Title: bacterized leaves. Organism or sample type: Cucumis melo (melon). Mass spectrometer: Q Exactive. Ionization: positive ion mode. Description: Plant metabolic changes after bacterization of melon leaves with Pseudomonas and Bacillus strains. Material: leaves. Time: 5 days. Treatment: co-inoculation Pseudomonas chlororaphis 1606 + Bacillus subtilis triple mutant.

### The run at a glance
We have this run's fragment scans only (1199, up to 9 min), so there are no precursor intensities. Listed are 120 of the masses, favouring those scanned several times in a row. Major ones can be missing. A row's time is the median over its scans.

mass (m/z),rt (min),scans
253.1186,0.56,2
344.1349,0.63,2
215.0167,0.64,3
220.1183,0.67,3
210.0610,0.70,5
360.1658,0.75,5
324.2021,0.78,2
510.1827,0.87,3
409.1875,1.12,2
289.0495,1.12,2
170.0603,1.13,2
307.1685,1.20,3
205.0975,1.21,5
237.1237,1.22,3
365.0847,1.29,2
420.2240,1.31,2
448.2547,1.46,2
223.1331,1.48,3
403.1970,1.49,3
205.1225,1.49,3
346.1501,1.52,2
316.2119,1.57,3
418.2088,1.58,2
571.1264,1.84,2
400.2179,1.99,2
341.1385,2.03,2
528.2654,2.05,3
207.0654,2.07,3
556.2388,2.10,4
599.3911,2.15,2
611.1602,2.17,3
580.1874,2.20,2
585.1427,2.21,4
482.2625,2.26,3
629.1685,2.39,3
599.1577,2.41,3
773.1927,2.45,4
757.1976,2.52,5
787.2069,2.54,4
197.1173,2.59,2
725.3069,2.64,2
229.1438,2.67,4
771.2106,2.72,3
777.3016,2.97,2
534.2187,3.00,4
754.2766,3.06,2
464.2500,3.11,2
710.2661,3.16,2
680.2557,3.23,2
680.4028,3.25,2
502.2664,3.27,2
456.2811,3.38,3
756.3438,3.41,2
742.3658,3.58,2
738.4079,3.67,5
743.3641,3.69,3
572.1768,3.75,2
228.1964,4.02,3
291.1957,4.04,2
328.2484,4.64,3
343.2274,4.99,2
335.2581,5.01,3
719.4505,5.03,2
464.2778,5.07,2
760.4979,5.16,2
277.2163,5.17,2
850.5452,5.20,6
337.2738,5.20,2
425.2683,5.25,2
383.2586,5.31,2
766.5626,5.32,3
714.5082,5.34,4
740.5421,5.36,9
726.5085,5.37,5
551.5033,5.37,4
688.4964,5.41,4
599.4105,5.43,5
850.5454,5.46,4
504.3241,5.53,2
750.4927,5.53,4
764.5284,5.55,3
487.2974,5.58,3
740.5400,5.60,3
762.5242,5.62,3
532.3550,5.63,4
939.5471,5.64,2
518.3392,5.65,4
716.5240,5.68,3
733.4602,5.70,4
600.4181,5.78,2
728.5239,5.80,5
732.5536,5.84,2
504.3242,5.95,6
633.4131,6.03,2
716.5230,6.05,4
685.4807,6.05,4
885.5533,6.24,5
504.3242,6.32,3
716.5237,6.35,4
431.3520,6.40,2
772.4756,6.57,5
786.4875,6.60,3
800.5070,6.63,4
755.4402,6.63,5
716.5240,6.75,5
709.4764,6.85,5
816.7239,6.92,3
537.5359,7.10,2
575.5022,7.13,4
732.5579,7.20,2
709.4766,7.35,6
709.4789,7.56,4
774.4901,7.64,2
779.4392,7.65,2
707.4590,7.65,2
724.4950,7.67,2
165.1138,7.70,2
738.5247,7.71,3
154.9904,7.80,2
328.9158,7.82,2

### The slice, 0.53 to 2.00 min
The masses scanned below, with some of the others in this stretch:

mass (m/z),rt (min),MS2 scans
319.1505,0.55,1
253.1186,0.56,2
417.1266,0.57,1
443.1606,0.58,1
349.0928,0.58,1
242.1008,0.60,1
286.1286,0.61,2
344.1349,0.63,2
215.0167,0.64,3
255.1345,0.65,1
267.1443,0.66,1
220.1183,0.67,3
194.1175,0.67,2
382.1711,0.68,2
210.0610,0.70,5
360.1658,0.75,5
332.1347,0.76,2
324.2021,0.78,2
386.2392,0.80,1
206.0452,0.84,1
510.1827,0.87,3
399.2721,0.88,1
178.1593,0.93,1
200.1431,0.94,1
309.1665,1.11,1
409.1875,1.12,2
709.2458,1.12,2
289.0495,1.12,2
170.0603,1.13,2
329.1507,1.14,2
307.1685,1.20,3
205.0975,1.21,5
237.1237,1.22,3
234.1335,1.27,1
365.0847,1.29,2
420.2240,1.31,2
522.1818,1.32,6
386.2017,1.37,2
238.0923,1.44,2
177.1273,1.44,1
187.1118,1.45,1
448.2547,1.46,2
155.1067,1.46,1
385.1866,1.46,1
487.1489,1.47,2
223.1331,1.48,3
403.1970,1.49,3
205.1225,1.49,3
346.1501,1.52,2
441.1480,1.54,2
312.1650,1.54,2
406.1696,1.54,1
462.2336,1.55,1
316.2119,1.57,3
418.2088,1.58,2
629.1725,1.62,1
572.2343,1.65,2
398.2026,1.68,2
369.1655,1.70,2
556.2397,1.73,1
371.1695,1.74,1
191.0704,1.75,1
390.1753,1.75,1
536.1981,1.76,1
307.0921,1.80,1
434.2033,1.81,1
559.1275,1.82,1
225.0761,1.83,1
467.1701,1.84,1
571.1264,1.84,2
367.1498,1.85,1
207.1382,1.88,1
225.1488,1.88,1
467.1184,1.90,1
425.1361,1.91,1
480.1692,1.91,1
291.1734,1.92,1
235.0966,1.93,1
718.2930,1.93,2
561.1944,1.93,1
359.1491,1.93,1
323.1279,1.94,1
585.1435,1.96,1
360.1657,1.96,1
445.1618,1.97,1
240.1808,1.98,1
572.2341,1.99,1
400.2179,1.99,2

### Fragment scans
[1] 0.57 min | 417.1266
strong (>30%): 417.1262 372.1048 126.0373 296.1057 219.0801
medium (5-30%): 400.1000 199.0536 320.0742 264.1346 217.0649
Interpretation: Ion C16H25N4O5S2+, likely [M+H]+ of C16H24N4O5S2; structure open. Confidence 0.86.
Annotated peaks:
- 126.0373 C6H8NS+
- 264.1346 C13H18N3O3+
- 296.1057 C13H18N3O3S+
- 320.0742 C11H18N3O4S2+ loss of C5H7NO
- 372.1048 C15H22N3O4S2+ loss of CH3NO
- 400.1000 C16H22N3O5S2+ loss of NH3
- 417.1262 C16H25N4O5S2+ precursor

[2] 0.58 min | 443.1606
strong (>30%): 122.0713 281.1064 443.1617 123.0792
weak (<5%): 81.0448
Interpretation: Ion formula probably C18H27N4O7S+. Confidence 0.67.
Ranked candidates for C18H26N4O7S [M+H]+:
- Cc1ncc(Cn2c(C)c(CCOC3OC(CO)C(O)C(O)C3O)sc2=O)c(N)n1 (in silico): 17%
- not listed: 83%
Annotated peaks:
- 81.0448 C4H5N2+
- 122.0713 C6H8N3+
- 123.0792 C6H9N3+•
- 281.1064 C12H17N4O2S+
- 443.1617 C18H27N4O7S+ precursor

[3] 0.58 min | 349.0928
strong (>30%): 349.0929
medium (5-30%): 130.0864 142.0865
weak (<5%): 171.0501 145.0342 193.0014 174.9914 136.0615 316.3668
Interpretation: Fragments with one fitting formula: 142.0865 C7H12NO2+, 136.0615 C5H6N5+, 130.0864 C6H12NO2+.

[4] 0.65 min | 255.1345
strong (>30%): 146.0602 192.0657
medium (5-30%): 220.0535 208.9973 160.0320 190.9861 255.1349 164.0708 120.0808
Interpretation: Ion formula probably C12H19N2O4+. Confidence 0.68.
Annotated peaks:
- 120.0808 C8H10N+
- 146.0602 C9H8NO+
- 164.0708 C9H10NO2+ loss of C3H9NO2
- 192.0657 C10H10NO3+
- 255.1349 C12H19N2O4+ precursor

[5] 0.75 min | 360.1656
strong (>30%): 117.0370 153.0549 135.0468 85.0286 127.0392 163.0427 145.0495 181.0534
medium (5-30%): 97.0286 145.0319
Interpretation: Fragments with one fitting formula: 153.0549 C8H9O3+, 127.0392 C6H7O3+, 97.0286 C5H5O2+, 85.0286 C4H5O2+.

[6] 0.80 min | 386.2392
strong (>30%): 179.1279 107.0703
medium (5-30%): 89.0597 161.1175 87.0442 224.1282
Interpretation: Ranked ion formulas (unconfirmed): C16H36NO9+, score 0.58. Top candidate: [M+NH4]+ of C16H32O9. If C16H36NO9+: assigned product ions: 179.1279 C8H19O4+, 161.1175 C8H17O3+, 107.0703 C4H11O3+, 89.0597 C4H9O2+, 87.0442 C4H7O2+.

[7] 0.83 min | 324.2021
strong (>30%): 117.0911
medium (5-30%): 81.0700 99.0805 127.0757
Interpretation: Ion C14H30NO7+, likely [M+NH4]+ of C14H26O7; structure open. Confidence 0.82.
Annotated peaks:
- 81.0700 C6H9+
- 99.0805 C6H11O+
- 117.0911 C6H13O2+
- 127.0757 C7H11O2+

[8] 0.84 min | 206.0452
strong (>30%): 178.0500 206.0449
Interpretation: Ion C10H8NO4+, likely [M+H]+ of C10H7NO4; structure open. Confidence 0.77.
Ranked candidates for C10H7NO4 [M+H]+:
- xanthurenic acid, O=C(O)c1cc(O)c2cccc(O)c2n1: 41%
- 8-hydroperoxyquinoline-2-carboxylic acid, O=C(O)c1ccc2cccc(OO)c2n1: 4%
- not listed: 55%
Annotated peaks:
- 178.0500 C9H8NO3+ loss of CO
- 206.0449 C10H8NO4+ precursor

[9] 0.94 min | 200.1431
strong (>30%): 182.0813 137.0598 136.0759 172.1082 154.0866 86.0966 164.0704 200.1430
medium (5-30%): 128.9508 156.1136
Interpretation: Fragments with one fitting formula: 86.0966 C5H12N+.

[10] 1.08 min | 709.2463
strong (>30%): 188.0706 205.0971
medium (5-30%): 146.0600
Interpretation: Ranked ion formulas (unconfirmed): C32H41N2O16+, score 0.18.

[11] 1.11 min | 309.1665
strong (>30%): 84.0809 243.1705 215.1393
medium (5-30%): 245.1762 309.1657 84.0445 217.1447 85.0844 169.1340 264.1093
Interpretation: Ion formula probably C12H25N2O7+. This spectrum alone may not be enough to confirm it. Confidence 0.54.
Ranked candidates for C12H24N2O7 [M+H]+:
- fructosyl-lysine, NC(CCCCNCC(=O)C(O)C(O)C(O)CO)C(=O)O: 29%
- not listed: 71%
Annotated peaks:
- 84.0445 C4H6NO+
- 84.0809 C5H10N+
- 169.1340 C9H17N2O+
- 215.1393 C10H19N2O3+ loss of C2H6O4
- 309.1657 C12H25N2O7+ precursor

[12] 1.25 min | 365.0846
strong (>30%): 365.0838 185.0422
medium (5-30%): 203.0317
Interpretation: Ion C15H18NaO9+, likely [M+Na]+ of C15H18O9; structure open. Confidence 0.71.
Ranked candidates for C15H18O9 [M+Na]+:
- Caffeic acid 3-glucoside, O=C(O)C=Cc1ccc(O)c(OC2OC(CO)C(O)C(O)C2O)c1: 28%
- O=C(O)C(=Cc1ccc(O)cc1)OC1OC(CO)C(O)C(O)C1O: 7%
- not listed: 65%
Annotated peaks:
- 185.0422 C6H10NaO5+
- 203.0317 C9H8NaO4+
- 365.0838 C15H18NaO9+ precursor

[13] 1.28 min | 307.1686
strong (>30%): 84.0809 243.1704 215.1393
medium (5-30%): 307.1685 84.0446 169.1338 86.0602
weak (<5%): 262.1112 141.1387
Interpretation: Ranked ion formulas (unconfirmed): C13H27N2O4S+, score 0.84. Top candidate: [M+H]+ of C13H26N2O4S. If C13H27N2O4S+: fragments: 262.1112 C11H20NO4S+, 243.1704 C12H23N2O3+, 215.1393 C10H19N2O3+, 169.1338 C9H17N2O+, 141.1387 C8H17N2+, 86.0602 C4H8NO+, 84.0809 C5H10N+, 84.0446 C4H6NO+.

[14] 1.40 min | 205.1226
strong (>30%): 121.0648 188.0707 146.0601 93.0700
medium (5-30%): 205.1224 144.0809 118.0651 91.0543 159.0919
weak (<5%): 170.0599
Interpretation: Composition C13H17O2+; not identified further. This scan alone may not settle the call. Much of the strong signal is not assigned to this ion.

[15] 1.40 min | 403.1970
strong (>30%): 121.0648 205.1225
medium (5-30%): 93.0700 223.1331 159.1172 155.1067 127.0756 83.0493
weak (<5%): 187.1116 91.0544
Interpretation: Ion C19H31O9+, likely [M+H]+ of C19H30O9; structure open. Confidence 0.84.
Annotated peaks:
- 83.0493 C5H7O+
- 91.0544 C7H7+
- 93.0700 C7H9+
- 121.0648 C8H9O+
- 127.0756 C7H11O2+
- 155.1067 C9H15O2+
- 159.1172 C12H15+
- 187.1116 C13H15O+
- 205.1225 C13H17O2+
- 223.1331 C13H19O3+

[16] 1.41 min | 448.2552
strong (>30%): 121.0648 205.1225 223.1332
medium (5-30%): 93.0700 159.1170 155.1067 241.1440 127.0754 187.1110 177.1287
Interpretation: Ion formula probably C21H38NO9+. Confidence 0.60.
Annotated peaks:
- 93.0700 C7H9+
- 121.0648 C8H9O+
- 127.0754 C7H11O2+
- 155.1067 C9H15O2+
- 159.1170 C12H15+
- 187.1110 C13H15O+
- 205.1225 C13H17O2+
- 223.1332 C13H19O3+
- 241.1440 C13H21O4+

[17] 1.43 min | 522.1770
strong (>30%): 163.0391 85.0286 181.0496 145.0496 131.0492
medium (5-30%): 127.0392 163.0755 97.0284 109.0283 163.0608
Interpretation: Ranked ion formulas (unconfirmed): C28H28NO9+, score 0.78. If C28H28NO9+: assigned ions: 181.0496 C9H9O4+, 163.0755 C10H11O2+, 163.0608 C6H11O5+, 163.0391 C9H7O3+, 145.0496 C6H9O4+, 131.0492 C9H7O+, 127.0392 C6H7O3+, 109.0283 C6H5O2+, 97.0284 C5H5O2+, 85.0286 C4H5O2+.

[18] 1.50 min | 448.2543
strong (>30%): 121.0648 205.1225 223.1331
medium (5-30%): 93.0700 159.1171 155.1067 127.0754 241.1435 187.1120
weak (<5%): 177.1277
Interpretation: Ion formula probably C21H38NO9+. Confidence 0.60.
Annotated peaks:
- 93.0700 C7H9+
- 121.0648 C8H9O+
- 127.0754 C7H11O2+
- 155.1067 C9H15O2+
- 159.1171 C12H15+
- 177.1277 C12H17O+
- 187.1120 C13H15O+
- 205.1225 C13H17O2+
- 223.1331 C13H19O3+
- 241.1435 C13H21O4+

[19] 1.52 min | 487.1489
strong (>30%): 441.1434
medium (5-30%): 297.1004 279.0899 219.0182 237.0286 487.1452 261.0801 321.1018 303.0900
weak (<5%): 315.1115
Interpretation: Neutral losses: CH2O2 to 441.1434. Ranked ion formulas (unconfirmed): C19H27N4O9S+, score 0.08.

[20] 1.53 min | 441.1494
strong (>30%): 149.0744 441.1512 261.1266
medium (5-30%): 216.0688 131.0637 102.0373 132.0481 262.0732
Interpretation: Ranked ion formulas (unconfirmed): C23H25N2O5S+, score 0.24.

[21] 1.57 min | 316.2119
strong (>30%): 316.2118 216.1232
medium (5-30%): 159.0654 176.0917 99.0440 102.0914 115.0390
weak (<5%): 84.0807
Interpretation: Tentatively COC(=O)CCC(=O)OCCN1C(C)(C)CC(O)CC1(C)C (C16H29NO5, [M+H]+). Confidence 0.66.
Ranked candidates for C16H29NO5 [M+H]+:
- COC(=O)CCC(=O)OCCN1C(C)(C)CC(O)CC1(C)C: 66%
- C=C(CC(=O)OC)OOCCN1C(C)(C)CC(O)CC1(C)C: 6%
- COC(=O)CCC(=O)OCCN1C(C)(C)CCC(O)C1(C)C: 3%
- not listed: 25%
Annotated peaks:
- 84.0807 C5H10N+
- 99.0440 C5H7O2+
- 102.0914 C5H12NO+
- 115.0390 C5H7O3+
- 159.0654 C7H11O4+
- 176.0917 C7H14NO4+
- 216.1232 C10H18NO4+
- 316.2118 C16H30NO5+ precursor

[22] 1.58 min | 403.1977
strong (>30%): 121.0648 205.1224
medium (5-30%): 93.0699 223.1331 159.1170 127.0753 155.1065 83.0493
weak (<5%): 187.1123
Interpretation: Ion C19H31O9+, likely [M+H]+ of C19H30O9; structure open. Confidence 0.84.
Annotated peaks:
- 83.0493 C5H7O+
- 93.0699 C7H9+
- 121.0648 C8H9O+
- 127.0753 C7H11O2+
- 155.1065 C9H15O2+
- 159.1170 C12H15+
- 187.1123 C13H15O+
- 205.1224 C13H17O2+
- 223.1331 C13H19O3+

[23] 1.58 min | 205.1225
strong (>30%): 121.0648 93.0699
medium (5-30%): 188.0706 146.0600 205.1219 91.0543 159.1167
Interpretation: Composition C13H17O2+; not identified further. This scan alone may not settle the call. Confidence 0.98.
Annotated peaks:
- 91.0543 C7H7+
- 93.0699 C7H9+
- 121.0648 C8H9O+ loss of C5H8O
- 159.1167 C12H15+ loss of CH2O2
- 205.1219 C13H17O2+ precursor

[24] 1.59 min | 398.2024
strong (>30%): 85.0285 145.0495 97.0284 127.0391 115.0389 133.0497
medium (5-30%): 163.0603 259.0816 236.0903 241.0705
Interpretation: [M+NH4]+ of C16H28O10; a weak lead is C=C(C)CCOC1OC(COC2OCC(O)C(O)C2O)C(O)C(O)C1O or something close to it. Confidence 0.52.
Ranked candidates for C16H28O10 [M+NH4]+:
- C=C(C)CCOC1OC(COC2OCC(O)C(O)C2O)C(O)C(O)C1O: 8%
- C=C(C)CCOC1OC(COC2OC(CO)C(O)C2O)C(O)C(O)C1O: 5%
- CCC=CCOC1OC(COC2OCC(O)C(O)C2O)C(O)C(O)C1O: 5%
- not listed: 82%
Annotated peaks:
- 85.0285 C4H5O2+
- 97.0284 C5H5O2+
- 115.0389 C5H7O3+
- 127.0391 C6H7O3+
- 133.0497 C5H9O4+
- 145.0495 C6H9O4+
- 163.0603 C6H11O5+

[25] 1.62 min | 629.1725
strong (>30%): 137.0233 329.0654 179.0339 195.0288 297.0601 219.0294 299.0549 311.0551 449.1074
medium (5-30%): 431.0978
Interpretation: Ion C27H33O17+, likely [M+H]+ of C27H32O17; structure open. Confidence 0.87.
Annotated peaks:
- 137.0233 C7H5O3+
- 179.0339 C9H7O4+
- 195.0288 C9H7O5+
- 219.0294 C11H7O5+
- 297.0601 C13H13O8+
- 299.0549 C16H11O6+
- 311.0551 C17H11O6+
- 329.0654 C17H13O7+
- 431.0978 C21H19O10+
- 449.1074 C21H21O11+

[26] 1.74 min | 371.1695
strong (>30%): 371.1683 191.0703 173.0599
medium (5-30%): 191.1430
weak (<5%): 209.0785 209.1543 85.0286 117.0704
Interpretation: Ion C16H28NaO8+, likely [M+Na]+ of C16H28O8; structure open. Another ion of the same compound would help confirm this. Confidence 0.74.
Annotated peaks:
- 85.0286 C4H5O2+
- 117.0704 C9H9+
- 173.0599 C11H9O2+
- 191.0703 C11H11O3+
- 191.1430 C13H19O+
- 209.0785 C9H14NaO4+
- 209.1543 C13H21O2+
- 371.1683 C16H28NaO8+ precursor

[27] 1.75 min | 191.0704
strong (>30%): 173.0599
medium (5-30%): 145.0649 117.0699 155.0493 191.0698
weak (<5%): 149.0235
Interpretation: Ion formula probably C11H11O3+. This spectrum alone may not be enough to confirm it. Confidence 0.82.
Annotated peaks:
- 117.0699 C9H9+ loss of C2H2O3
- 145.0649 C10H9O+ loss of CH2O2
- 149.0235 C8H5O3+ loss of C3H6
- 155.0493 C11H7O+ loss of 2 H2O
- 173.0599 C11H9O2+ loss of H2O
- 191.0698 C11H11O3+ precursor

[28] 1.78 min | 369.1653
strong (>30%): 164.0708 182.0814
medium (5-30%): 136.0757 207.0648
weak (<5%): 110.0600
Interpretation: Ion formula probably C17H25N2O7+. Another ion of the same compound would help confirm this. Confidence 0.79.
Annotated peaks:
- 110.0600 C6H8NO+
- 136.0757 C8H10NO+
- 164.0708 C9H10NO2+
- 182.0814 C9H12NO3+
- 207.0648 C11H11O4+

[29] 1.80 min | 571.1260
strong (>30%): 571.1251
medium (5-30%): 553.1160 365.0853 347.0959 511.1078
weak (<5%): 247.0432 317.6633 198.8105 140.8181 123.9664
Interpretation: Neutral losses: H2O to 553.1160. Ranked ion formulas (unconfirmed): C22H28NaO16+, score 0.47.

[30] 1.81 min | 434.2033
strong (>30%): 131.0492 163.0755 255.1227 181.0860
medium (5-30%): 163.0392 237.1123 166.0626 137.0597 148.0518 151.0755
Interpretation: [M+NH4]+ of C19H28O10; a weak lead is COc1cc(C=CCO)ccc1OC(CO)COC1OC(CO)C(O)C(O)C1O or something close to it. Confidence 0.52.
Ranked candidates for C19H28O10 [M+NH4]+:
- COc1cc(C=CCO)ccc1OC(CO)COC1OC(CO)C(O)C(O)C1O: 28%
- COc1cc(C=CCOC(CO)COC2OC(CO)C(O)C(O)C2O)ccc1O: 13%
- not listed: 59%
Annotated peaks:
- 131.0492 C9H7O+
- 137.0597 C8H9O2+
- 151.0755 C9H11O2+
- 163.0392 C9H7O3+
- 163.0755 C10H11O2+
- 166.0626 C9H10O3+•
- 181.0860 C10H13O3+
- 237.1123 C13H17O4+
- 255.1227 C13H19O5+

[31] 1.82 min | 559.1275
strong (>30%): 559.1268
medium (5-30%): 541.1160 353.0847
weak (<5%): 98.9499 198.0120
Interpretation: Ion formula probably C21H28NaO16+. Confidence 0.54.
Annotated peaks:
- 353.0847 C14H18NaO9+
- 541.1160 C21H26NaO15+ loss of H2O
- 559.1268 C21H28NaO16+ precursor

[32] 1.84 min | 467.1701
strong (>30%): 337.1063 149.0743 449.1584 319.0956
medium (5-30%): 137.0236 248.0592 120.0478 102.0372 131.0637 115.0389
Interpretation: Neutral losses: H2O to 449.1584. Fragments with one fitting formula: 115.0389 C5H7O3+. Ranked ion formulas (unconfirmed): C18H31N2O10S+, score 0.27.

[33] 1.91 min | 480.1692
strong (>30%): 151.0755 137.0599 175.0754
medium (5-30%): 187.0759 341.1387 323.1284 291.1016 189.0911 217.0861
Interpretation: Ranked ion formulas (unconfirmed): C23H30NO8S+, score 0.42; C26H27ClN3O4+, score 0.20.

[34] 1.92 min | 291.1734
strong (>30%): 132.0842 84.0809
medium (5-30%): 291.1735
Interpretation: Ion C13H27N2O3S+, likely [M+H]+ of C13H26N2O3S; structure open. Confidence 0.99.
Annotated peaks:
- 84.0809 C5H10N+
- 132.0842 C6H14NS+
- 291.1735 C13H27N2O3S+ precursor

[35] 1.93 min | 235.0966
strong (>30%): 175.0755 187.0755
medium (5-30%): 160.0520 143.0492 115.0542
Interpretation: Composition C13H15O4+; not identified further. Confidence 1.00.
Annotated peaks:
- 115.0542 C9H7+
- 143.0492 C10H7O+ loss of C3H8O3
- 160.0520 C10H8O2+•
- 175.0755 C11H11O2+ loss of C2H4O2
- 187.0755 C12H11O2+ loss of CH4O2

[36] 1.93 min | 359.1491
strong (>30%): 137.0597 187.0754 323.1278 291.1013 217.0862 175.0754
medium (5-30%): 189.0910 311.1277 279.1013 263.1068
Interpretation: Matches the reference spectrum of pinoresinol. Formula C20H22O6, ion [M+H]+, structure COc1cc(C2OCC3C(c4ccc(O)c(OC)c4)OCC23)ccc1O.
Annotated peaks:
- 137.0597 C8H9O2+
- 175.0754 C11H11O2+
- 187.0754 C12H11O2+
- 189.0910 C12H13O2+
- 217.0862 C13H13O3+
- 263.1068 C18H15O2+
- 279.1013 C18H15O3+
- 291.1013 C19H15O3+
- 311.1277 C19H19O4+ loss of CH4O2
- 323.1278 C20H19O4+ loss of 2 H2O

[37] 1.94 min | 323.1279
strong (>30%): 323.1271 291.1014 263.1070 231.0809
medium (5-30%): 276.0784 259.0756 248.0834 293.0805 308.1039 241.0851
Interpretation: Elutes with scan 36, and together they fit one molecule, C20H22O6, as [M+H]+ there and [M+H-2H2O]+ here. So this ion is probably C20H19O4+.
Annotated peaks:
- 231.0809 C17H11O+ loss of C3H8O3
- 241.0851 C15H13O3+ loss of C5H6O
- 248.0834 C17H12O2+•
- 259.0756 C18H11O2+
- 263.1070 C18H15O2+ loss of C2H4O2
- 276.0784 C18H12O3+•
- 291.1014 C19H15O3+ loss of CH4O
- 293.0805 C18H13O4+ loss of C2H6
- 308.1039 C19H16O4+•
- 323.1271 C20H19O4+ precursor

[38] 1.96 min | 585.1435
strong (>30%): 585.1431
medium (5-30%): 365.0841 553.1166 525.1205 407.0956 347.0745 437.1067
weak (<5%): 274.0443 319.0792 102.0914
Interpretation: Ion formula probably C23H30NaO16+. Confidence 0.58.
Annotated peaks:
- 274.0443 C12H11NaO6+•
- 319.0792 C14H16NaO7+
- 347.0745 C15H16NaO8+
- 365.0841 C15H18NaO9+
- 407.0956 C17H20NaO10+
- 525.1205 C21H26NaO14+ loss of C2H4O2
- 553.1166 C22H26NaO15+ loss of CH4O
- 585.1431 C23H30NaO16+ precursor

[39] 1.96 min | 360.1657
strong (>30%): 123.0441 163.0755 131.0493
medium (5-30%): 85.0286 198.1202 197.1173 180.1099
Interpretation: Ion C16H26NO8+, likely [M+NH4]+ of C16H22O8; structure open. Confidence 0.95.
Ranked candidates for C16H22O8 [M+NH4]+:
- Myzodendrone, CC(=O)CCc1ccc(O)c(OC2OC(CO)C(O)C(O)C2O)c1: 16%
- CC(=O)CCc1ccc(OC2OC(CO)C(O)C(O)C2O)c(O)c1: 8%
- not listed: 76%
Annotated peaks:
- 85.0286 C4H5O2+
- 123.0441 C7H7O2+
- 131.0493 C9H7O+
- 163.0755 C10H11O2+
- 197.1173 C11H17O3+

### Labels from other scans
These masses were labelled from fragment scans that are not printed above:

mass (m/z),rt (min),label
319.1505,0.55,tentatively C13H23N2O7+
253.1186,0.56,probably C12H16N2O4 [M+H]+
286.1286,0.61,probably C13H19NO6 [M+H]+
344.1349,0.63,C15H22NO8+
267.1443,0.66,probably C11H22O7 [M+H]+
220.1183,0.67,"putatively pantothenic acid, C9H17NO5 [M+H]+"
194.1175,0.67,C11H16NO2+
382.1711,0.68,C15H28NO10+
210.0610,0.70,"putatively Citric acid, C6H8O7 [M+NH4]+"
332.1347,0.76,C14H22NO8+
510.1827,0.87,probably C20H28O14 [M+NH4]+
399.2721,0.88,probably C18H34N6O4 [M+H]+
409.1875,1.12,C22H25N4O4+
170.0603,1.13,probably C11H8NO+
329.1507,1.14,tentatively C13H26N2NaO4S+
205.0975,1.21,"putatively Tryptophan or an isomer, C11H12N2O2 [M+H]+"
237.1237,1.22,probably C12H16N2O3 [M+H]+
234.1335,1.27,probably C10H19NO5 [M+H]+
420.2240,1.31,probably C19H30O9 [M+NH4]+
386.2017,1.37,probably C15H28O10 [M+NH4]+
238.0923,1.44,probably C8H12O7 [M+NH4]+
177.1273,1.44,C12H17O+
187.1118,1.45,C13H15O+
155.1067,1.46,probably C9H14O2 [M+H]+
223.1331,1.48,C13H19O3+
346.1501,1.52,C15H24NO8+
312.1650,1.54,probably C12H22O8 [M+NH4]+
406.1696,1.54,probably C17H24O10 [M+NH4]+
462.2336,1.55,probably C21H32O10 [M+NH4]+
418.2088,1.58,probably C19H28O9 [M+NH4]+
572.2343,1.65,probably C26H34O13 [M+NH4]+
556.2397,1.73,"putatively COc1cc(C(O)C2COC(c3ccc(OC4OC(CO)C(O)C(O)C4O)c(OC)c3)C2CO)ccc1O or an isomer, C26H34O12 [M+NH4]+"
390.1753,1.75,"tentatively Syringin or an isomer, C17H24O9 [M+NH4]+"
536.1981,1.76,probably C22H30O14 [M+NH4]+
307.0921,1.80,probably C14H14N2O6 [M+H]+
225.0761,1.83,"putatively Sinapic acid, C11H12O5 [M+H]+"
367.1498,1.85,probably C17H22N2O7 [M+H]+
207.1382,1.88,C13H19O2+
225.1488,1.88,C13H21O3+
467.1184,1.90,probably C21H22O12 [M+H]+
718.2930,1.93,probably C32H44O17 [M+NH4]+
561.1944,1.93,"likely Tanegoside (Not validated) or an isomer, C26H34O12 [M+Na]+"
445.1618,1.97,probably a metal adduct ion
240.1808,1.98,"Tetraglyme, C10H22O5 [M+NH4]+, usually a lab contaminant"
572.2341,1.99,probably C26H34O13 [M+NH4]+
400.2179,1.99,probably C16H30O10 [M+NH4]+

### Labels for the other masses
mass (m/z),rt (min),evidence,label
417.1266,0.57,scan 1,probably C16H24N4O5S2 [M+H]+
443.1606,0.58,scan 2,tentatively C18H27N4O7S+
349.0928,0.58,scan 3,no label
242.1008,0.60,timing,probably [M+Na]+ of the molecule that gives 220.1183 (putatively pantothenic acid)
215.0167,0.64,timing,probably [M+Na]+ of the molecule that gives 210.0610 (putatively Citric acid)
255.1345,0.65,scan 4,tentatively C12H19N2O4+
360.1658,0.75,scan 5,no label
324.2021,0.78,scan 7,probably C14H26O7 [M+NH4]+
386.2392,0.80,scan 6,no label
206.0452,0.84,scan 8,probably C10H7NO4 [M+H]+
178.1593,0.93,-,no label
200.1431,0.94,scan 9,no label
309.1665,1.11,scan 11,tentatively C12H25N2O7+
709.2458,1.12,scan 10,no label
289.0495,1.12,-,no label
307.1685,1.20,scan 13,no label
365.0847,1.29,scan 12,probably C15H18O9 [M+Na]+
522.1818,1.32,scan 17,no label
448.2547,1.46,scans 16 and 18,tentatively C21H38NO9+
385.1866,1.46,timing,probably [M+H-H2O]+ of the molecule that gives 403.1970 (C19H30O9)
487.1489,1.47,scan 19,no label
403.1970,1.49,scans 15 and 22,probably C19H30O9 [M+H]+
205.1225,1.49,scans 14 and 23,probably C13H17O2+ (the spectrum may be mixed)
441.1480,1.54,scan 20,no label
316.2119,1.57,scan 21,"tentatively COC(=O)CCC(=O)OCCN1C(C)(C)CC(O)CC1(C)C, C16H29NO5 [M+H]+, usually a lab contaminant"
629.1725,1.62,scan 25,probably C27H32O17 [M+H]+
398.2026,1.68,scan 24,"tentatively C=C(C)CCOC1OC(COC2OCC(O)C(O)C2O)C(O)C(O)C1O or an isomer, C16H28O10 [M+NH4]+"
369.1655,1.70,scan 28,tentatively C17H25N2O7+
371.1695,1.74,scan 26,probably C16H28O8 [M+Na]+
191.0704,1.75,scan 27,tentatively C11H11O3+
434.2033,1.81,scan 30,"tentatively COc1cc(C=CCO)ccc1OC(CO)COC1OC(CO)C(O)C(O)C1O or an isomer, C19H28O10 [M+NH4]+"
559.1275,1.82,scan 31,tentatively C21H28NaO16+
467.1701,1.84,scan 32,no label
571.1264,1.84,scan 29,no label
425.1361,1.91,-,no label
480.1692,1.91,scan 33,no label
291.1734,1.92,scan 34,probably C13H26N2O3S [M+H]+
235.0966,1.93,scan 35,C13H15O4+
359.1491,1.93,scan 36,"putatively pinoresinol, C20H22O6 [M+H]+"
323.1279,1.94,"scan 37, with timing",probably [M+H-2H2O]+ of the molecule that gives 359.1491 (putatively pinoresinol)
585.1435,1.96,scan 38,tentatively C23H30NaO16+
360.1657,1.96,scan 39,probably C16H22O8 [M+NH4]+

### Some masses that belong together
- At 0.67 min, 2 masses probably come from one molecule, putatively pantothenic acid (C9H17NO5): 220.1183 [M+H]+ and 242.1008 [M+Na]+.
- At 0.70 min, 2 masses probably come from one molecule, putatively Citric acid (C6H8O7): 210.0610 [M+NH4]+ and 215.0167 [M+Na]+.
- At 1.49 min, 2 masses probably come from one molecule, C19H30O9: 403.1970 [M+H]+ and 385.1866 [M+H-H2O]+.
- At 1.93 min, 2 masses probably come from one molecule, putatively pinoresinol (C20H22O6): 359.1491 [M+H]+ and 323.1279 [M+H-2H2O]+.